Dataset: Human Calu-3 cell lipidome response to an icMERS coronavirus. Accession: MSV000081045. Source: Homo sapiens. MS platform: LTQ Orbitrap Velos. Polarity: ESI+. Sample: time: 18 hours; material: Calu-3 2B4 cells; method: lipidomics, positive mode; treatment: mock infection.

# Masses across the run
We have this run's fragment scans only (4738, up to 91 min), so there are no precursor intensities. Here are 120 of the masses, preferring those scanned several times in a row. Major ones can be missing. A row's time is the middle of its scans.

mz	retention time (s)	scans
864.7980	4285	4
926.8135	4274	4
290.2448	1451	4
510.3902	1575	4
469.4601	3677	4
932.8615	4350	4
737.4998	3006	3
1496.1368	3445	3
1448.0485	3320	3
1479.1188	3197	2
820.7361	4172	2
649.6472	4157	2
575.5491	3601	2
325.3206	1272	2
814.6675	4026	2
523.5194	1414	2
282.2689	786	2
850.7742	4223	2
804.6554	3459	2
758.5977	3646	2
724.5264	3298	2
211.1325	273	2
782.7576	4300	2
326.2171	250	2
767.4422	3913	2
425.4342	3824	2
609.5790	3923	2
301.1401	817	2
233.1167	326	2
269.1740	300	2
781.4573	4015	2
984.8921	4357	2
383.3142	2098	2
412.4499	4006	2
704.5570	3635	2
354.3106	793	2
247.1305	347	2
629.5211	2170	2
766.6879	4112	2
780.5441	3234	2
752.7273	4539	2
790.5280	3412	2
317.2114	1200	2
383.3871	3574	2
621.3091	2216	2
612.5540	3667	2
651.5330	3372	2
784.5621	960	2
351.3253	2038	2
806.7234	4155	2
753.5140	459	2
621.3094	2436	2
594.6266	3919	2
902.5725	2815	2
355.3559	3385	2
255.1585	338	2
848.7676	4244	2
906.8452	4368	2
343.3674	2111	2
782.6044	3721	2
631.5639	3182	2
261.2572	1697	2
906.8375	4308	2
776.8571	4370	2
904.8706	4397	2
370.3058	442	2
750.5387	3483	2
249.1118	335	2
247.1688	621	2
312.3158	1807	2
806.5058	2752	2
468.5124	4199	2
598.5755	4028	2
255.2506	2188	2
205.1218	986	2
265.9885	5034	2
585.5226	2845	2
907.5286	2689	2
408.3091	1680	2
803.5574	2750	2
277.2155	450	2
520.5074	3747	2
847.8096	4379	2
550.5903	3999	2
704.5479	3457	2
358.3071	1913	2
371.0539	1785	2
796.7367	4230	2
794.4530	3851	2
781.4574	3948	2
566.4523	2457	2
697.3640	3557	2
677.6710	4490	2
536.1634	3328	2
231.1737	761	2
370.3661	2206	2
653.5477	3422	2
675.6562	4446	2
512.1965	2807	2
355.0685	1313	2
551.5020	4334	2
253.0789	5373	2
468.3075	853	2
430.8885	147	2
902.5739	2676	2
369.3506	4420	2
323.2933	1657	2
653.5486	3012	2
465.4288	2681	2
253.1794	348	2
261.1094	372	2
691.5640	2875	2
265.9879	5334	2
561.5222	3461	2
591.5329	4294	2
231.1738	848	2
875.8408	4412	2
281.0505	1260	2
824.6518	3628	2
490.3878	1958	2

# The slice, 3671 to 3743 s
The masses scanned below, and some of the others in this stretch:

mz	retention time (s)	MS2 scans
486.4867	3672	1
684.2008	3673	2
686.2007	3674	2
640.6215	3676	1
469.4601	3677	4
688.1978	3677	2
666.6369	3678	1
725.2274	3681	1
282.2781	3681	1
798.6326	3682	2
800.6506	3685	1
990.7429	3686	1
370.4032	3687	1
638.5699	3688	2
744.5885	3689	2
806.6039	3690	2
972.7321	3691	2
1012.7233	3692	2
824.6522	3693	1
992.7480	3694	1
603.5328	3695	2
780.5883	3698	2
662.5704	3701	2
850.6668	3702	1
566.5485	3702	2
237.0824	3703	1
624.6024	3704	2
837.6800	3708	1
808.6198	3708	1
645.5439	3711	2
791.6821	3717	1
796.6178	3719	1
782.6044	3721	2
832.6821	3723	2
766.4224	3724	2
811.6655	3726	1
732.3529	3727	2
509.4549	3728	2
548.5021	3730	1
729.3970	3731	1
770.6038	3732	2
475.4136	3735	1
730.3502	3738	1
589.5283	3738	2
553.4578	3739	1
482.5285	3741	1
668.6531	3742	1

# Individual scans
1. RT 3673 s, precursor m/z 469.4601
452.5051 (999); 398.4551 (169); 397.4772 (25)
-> Ion formula probably C30H61O3+. This scan alone may not settle the call. Some main peaks are unassigned, so the spectrum may be mixed.

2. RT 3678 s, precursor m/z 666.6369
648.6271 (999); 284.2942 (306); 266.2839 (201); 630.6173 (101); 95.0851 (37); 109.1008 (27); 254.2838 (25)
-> Neutral losses: H2O to 648.6271, 2 H2O to 630.6173. Tentatively the lipid Cer 42:1;O3 (C42H83NO4, [M+H]+).

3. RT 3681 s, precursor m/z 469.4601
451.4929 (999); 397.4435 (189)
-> Ion formula probably C30H61O3+. This scan alone may not settle the call. Some main peaks are unassigned, so the spectrum may be mixed.

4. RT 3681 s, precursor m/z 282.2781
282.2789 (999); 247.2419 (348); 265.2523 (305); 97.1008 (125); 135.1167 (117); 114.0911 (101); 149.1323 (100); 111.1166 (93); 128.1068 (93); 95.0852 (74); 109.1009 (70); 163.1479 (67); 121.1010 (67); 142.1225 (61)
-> Neutral losses: NH3 to 265.2523, H2O + NH3 to 247.2419. Assigned ions: 265.2523 C18H33O+, 247.2419 C18H31+, 97.1008 C7H13+. Tentatively the lipid FA 18:1 amide (C18H35NO, [M+H]+).

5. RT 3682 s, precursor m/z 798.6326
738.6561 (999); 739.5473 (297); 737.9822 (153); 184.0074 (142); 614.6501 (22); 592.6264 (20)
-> Ion formula probably C46H89NO7P+. This scan alone may not settle the call.

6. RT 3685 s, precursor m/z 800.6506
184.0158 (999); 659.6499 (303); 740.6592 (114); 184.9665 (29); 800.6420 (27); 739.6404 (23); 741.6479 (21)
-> Likely the lipid PC O-38:2 (C46H90NO7P, [M+H]+). This scan alone may not settle the call.

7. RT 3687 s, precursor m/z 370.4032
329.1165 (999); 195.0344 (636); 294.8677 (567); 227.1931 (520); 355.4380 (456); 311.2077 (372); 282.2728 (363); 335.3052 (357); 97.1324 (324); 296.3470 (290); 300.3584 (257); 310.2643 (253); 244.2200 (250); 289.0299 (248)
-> Composition C24H52NO+; not identified further. This scan alone may not settle the call. Some main peaks are unassigned, so the spectrum may be mixed.

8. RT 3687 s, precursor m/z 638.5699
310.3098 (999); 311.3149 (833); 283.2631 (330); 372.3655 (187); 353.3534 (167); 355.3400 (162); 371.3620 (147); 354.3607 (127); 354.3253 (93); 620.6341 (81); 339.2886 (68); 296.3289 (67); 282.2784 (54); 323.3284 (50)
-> Ion formula probably C39H76NO5+.

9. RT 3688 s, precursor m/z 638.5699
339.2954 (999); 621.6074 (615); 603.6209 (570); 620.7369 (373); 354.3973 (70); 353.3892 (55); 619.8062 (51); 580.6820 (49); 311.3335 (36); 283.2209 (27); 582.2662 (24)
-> Ion formula probably C39H76NO5+. Some main peaks are unassigned, so the spectrum may be mixed.

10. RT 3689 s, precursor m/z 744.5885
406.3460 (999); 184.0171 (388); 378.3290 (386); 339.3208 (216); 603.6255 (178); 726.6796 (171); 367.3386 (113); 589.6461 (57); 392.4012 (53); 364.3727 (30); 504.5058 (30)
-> Ion formula probably C42H83NO7P+.

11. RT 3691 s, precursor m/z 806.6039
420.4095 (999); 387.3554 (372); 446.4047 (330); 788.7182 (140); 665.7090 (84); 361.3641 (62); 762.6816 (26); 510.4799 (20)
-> Composition C47H85NO7P+; not identified further. This scan alone may not settle the call. Some main peaks are unassigned, so the spectrum may be mixed.

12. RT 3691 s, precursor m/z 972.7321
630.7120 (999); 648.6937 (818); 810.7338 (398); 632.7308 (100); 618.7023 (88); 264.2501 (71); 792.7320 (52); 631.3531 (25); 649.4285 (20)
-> Composition C54H102NO13+; not identified further. This scan alone may not settle the call.

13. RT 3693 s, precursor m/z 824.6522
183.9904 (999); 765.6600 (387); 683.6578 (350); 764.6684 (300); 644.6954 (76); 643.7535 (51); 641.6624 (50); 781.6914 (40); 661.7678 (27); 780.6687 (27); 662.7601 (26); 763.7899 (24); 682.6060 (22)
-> Ion formula probably C48H91NO7P+. This scan alone may not settle the call.

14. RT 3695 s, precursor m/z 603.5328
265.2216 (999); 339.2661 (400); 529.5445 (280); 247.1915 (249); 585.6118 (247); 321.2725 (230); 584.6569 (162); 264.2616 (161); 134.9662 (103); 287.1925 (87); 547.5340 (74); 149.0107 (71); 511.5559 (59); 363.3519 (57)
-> Ion formula probably C39H71O4+. Some main peaks are unassigned, so the spectrum may be mixed.

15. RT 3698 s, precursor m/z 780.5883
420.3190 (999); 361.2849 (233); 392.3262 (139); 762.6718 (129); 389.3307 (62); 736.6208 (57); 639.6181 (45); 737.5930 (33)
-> Ion formula probably C45H83NO7P+.

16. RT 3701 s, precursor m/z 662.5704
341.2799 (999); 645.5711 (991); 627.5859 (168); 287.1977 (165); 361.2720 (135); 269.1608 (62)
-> Ion formula probably C41H76NO5+. This scan alone may not settle the call. Some main peaks are unassigned, so the spectrum may be mixed.

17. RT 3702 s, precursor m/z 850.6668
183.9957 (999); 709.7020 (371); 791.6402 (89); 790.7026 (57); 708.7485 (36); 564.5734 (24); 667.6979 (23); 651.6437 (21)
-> Ion formula probably C50H93NO7P+. This scan alone may not settle the call.

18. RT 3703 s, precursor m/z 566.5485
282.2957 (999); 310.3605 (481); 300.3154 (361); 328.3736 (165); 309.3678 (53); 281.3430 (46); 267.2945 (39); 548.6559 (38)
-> Composition C36H72NO3+; not identified further. This scan alone may not settle the call. Some main peaks are unassigned, so the spectrum may be mixed.

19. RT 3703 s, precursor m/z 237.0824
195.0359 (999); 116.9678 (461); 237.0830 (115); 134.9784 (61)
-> Likely inorganic or metal-containing ion.

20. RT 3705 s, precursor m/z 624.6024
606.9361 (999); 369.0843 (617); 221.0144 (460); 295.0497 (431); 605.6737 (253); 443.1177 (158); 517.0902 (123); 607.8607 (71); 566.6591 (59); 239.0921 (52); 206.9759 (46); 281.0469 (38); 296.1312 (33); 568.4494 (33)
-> Likely siloxane background ion. This scan alone may not settle the call.

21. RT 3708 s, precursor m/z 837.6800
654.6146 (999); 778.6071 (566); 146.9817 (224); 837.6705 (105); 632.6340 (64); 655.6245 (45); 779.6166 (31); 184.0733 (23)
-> Neutral losses: C3H9N to 778.6071. Likely the lipid SM 42:1;O2 (C47H95N2O6P, [M+Na]+).

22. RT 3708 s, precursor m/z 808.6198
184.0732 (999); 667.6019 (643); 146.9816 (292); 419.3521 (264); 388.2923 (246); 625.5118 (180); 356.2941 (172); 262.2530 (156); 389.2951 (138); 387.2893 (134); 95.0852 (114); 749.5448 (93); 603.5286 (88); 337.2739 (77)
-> Neutral losses: C2H8NO4P to 667.6019. Ion formula probably C47H87NO7P+.

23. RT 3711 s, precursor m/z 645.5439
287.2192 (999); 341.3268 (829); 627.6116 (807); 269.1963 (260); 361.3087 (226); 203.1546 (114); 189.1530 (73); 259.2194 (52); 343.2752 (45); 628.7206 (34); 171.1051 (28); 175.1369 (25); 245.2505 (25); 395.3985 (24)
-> Ion formula probably C41H73O5+. This scan alone may not settle the call. Some main peaks are unassigned, so the spectrum may be mixed.

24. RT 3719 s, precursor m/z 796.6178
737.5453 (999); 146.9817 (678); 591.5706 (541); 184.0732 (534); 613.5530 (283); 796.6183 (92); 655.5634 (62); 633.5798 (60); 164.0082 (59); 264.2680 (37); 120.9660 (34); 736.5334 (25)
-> Neutral losses: C3H9N to 737.5453. Ion formula probably C44H88NNaO7P+.

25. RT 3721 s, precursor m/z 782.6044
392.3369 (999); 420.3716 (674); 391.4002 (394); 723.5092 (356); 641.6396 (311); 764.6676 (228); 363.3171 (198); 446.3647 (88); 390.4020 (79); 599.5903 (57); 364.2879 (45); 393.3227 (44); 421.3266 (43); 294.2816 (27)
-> Ion formula probably C45H85NO7P+.

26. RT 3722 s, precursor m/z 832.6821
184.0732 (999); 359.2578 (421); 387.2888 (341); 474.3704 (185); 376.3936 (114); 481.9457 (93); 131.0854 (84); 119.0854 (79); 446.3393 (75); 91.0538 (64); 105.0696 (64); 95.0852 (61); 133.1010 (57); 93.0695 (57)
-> By mass alone: 131.0854 C10H11+, 119.0854 C9H11+, 105.0696 C8H9+, 95.0852 C7H11+, 91.0538 C7H7+. No formula scored well. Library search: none.

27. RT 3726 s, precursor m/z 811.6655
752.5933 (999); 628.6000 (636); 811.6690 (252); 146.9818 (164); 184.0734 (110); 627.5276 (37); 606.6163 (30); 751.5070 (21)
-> Neutral losses: C3H9N to 752.5933. Likely the lipid SM 40:0;O2 (C45H93N2O6P, [M+Na]+).

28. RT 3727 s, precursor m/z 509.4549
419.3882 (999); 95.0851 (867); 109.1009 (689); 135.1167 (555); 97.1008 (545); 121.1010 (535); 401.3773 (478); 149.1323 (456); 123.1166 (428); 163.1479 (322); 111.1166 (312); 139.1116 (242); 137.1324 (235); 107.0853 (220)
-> Composition C32H61O4+; not identified further.

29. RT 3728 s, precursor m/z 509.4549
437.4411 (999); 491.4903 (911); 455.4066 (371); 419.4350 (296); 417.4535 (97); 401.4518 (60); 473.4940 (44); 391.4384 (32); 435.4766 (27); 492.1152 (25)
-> Ion formula probably C32H61O4+. This scan alone may not settle the call. Some main peaks are unassigned, so the spectrum may be mixed.

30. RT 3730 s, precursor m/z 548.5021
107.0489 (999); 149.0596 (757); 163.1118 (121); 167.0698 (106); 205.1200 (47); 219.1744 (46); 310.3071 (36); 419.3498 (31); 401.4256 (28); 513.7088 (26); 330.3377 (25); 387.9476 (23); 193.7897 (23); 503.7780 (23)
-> Likely Irganox 1076, CCCCCCCCCCCCCCCCCCOC(=O)CCc1cc(C(C)(C)C)c(O)c(C(C)(C)C)c1 or a close isomer (C35H62O3, [M+NH4]+).

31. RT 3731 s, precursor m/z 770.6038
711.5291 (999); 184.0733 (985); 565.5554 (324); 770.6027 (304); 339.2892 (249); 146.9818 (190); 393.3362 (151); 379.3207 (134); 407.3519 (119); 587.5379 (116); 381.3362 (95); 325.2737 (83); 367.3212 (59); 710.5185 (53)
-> Neutral losses: C3H9N to 711.5291. Ion formula probably C42H86NNaO7P+.

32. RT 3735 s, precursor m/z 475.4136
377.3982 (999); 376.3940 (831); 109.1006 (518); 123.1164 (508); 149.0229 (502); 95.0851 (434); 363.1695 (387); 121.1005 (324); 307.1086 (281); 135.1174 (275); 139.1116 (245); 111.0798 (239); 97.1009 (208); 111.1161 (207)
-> Ion formula probably C31H55O3+. This scan alone may not settle the call.

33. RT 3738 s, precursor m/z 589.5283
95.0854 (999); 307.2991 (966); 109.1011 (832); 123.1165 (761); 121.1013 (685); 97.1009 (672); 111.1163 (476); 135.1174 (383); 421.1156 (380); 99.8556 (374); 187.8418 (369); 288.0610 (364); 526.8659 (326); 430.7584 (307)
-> Ion formula probably C37H69N2O3+. Another ion of the same compound would help confirm this.

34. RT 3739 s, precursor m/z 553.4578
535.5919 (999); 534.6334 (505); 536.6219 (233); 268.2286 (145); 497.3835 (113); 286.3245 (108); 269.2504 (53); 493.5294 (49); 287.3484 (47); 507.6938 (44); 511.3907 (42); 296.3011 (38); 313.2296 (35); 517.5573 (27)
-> Ion formula probably C35H62NaO3+. Another ion of the same compound would help confirm this.

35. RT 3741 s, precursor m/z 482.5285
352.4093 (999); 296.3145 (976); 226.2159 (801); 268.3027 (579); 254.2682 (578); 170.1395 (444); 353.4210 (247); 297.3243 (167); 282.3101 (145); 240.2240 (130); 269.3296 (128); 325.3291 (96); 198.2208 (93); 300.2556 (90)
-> Composition C32H68NO+; not identified further. This scan alone may not settle the call. Some main peaks are unassigned, so the spectrum may be mixed.

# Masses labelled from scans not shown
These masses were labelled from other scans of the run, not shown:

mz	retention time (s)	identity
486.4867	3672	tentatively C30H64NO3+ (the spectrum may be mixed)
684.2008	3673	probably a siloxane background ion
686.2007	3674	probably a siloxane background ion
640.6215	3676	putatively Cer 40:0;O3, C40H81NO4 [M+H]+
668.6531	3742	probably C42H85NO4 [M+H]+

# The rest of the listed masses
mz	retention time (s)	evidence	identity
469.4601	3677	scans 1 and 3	tentatively C30H61O3+ (the spectrum may be mixed)
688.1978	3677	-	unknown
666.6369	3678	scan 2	tentatively Cer 42:1;O3, C42H83NO4 [M+H]+
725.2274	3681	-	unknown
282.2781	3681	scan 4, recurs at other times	tentatively FA 18:1 amide, C18H35NO [M+H]+, usually a lab contaminant (perhaps background, or a peak's tail)
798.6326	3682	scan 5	tentatively C46H89NO7P+
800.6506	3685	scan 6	likely PC O-38:2, C46H90NO7P [M+H]+
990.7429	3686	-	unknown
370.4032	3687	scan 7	probably C24H52NO+ (the spectrum may be mixed)
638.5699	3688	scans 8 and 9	tentatively C39H76NO5+
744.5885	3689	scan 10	tentatively C42H83NO7P+
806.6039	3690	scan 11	probably C47H85NO7P+ (the spectrum may be mixed)
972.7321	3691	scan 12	probably C54H102NO13+
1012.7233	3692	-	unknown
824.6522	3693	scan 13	tentatively C48H91NO7P+
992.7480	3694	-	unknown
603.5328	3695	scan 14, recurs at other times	tentatively C39H71O4+ (the spectrum may be mixed) (perhaps background, or a peak's tail)
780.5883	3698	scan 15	tentatively C45H83NO7P+
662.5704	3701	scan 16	tentatively C41H76NO5+ (the spectrum may be mixed)
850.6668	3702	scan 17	tentatively C50H93NO7P+
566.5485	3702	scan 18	probably C36H72NO3+ (the spectrum may be mixed)
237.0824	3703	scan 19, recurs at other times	probably an inorganic or metal-containing ion (perhaps background, or a peak's tail)
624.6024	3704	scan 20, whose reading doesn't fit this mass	unknown
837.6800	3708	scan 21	likely SM 42:1;O2, C47H95N2O6P [M+Na]+
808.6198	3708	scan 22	tentatively C47H87NO7P+
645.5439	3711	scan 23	tentatively C41H73O5+ (the spectrum may be mixed)
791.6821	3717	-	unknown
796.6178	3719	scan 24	tentatively C44H88NNaO7P+
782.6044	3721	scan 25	tentatively C45H85NO7P+
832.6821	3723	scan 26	unknown
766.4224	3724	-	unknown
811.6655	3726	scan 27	likely SM 40:0;O2, C45H93N2O6P [M+Na]+
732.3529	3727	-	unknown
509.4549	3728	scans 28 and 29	C32H61O4+
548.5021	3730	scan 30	likely Irganox 1076 or an isomer, C35H62O3 [M+NH4]+, usually a lab contaminant
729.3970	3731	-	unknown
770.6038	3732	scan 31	tentatively C42H86NNaO7P+
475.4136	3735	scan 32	tentatively C31H55O3+
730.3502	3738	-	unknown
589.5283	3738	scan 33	tentatively C37H69N2O3+
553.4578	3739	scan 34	tentatively C35H62NaO3+
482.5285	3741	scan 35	probably C32H68NO+ (the spectrum may be mixed)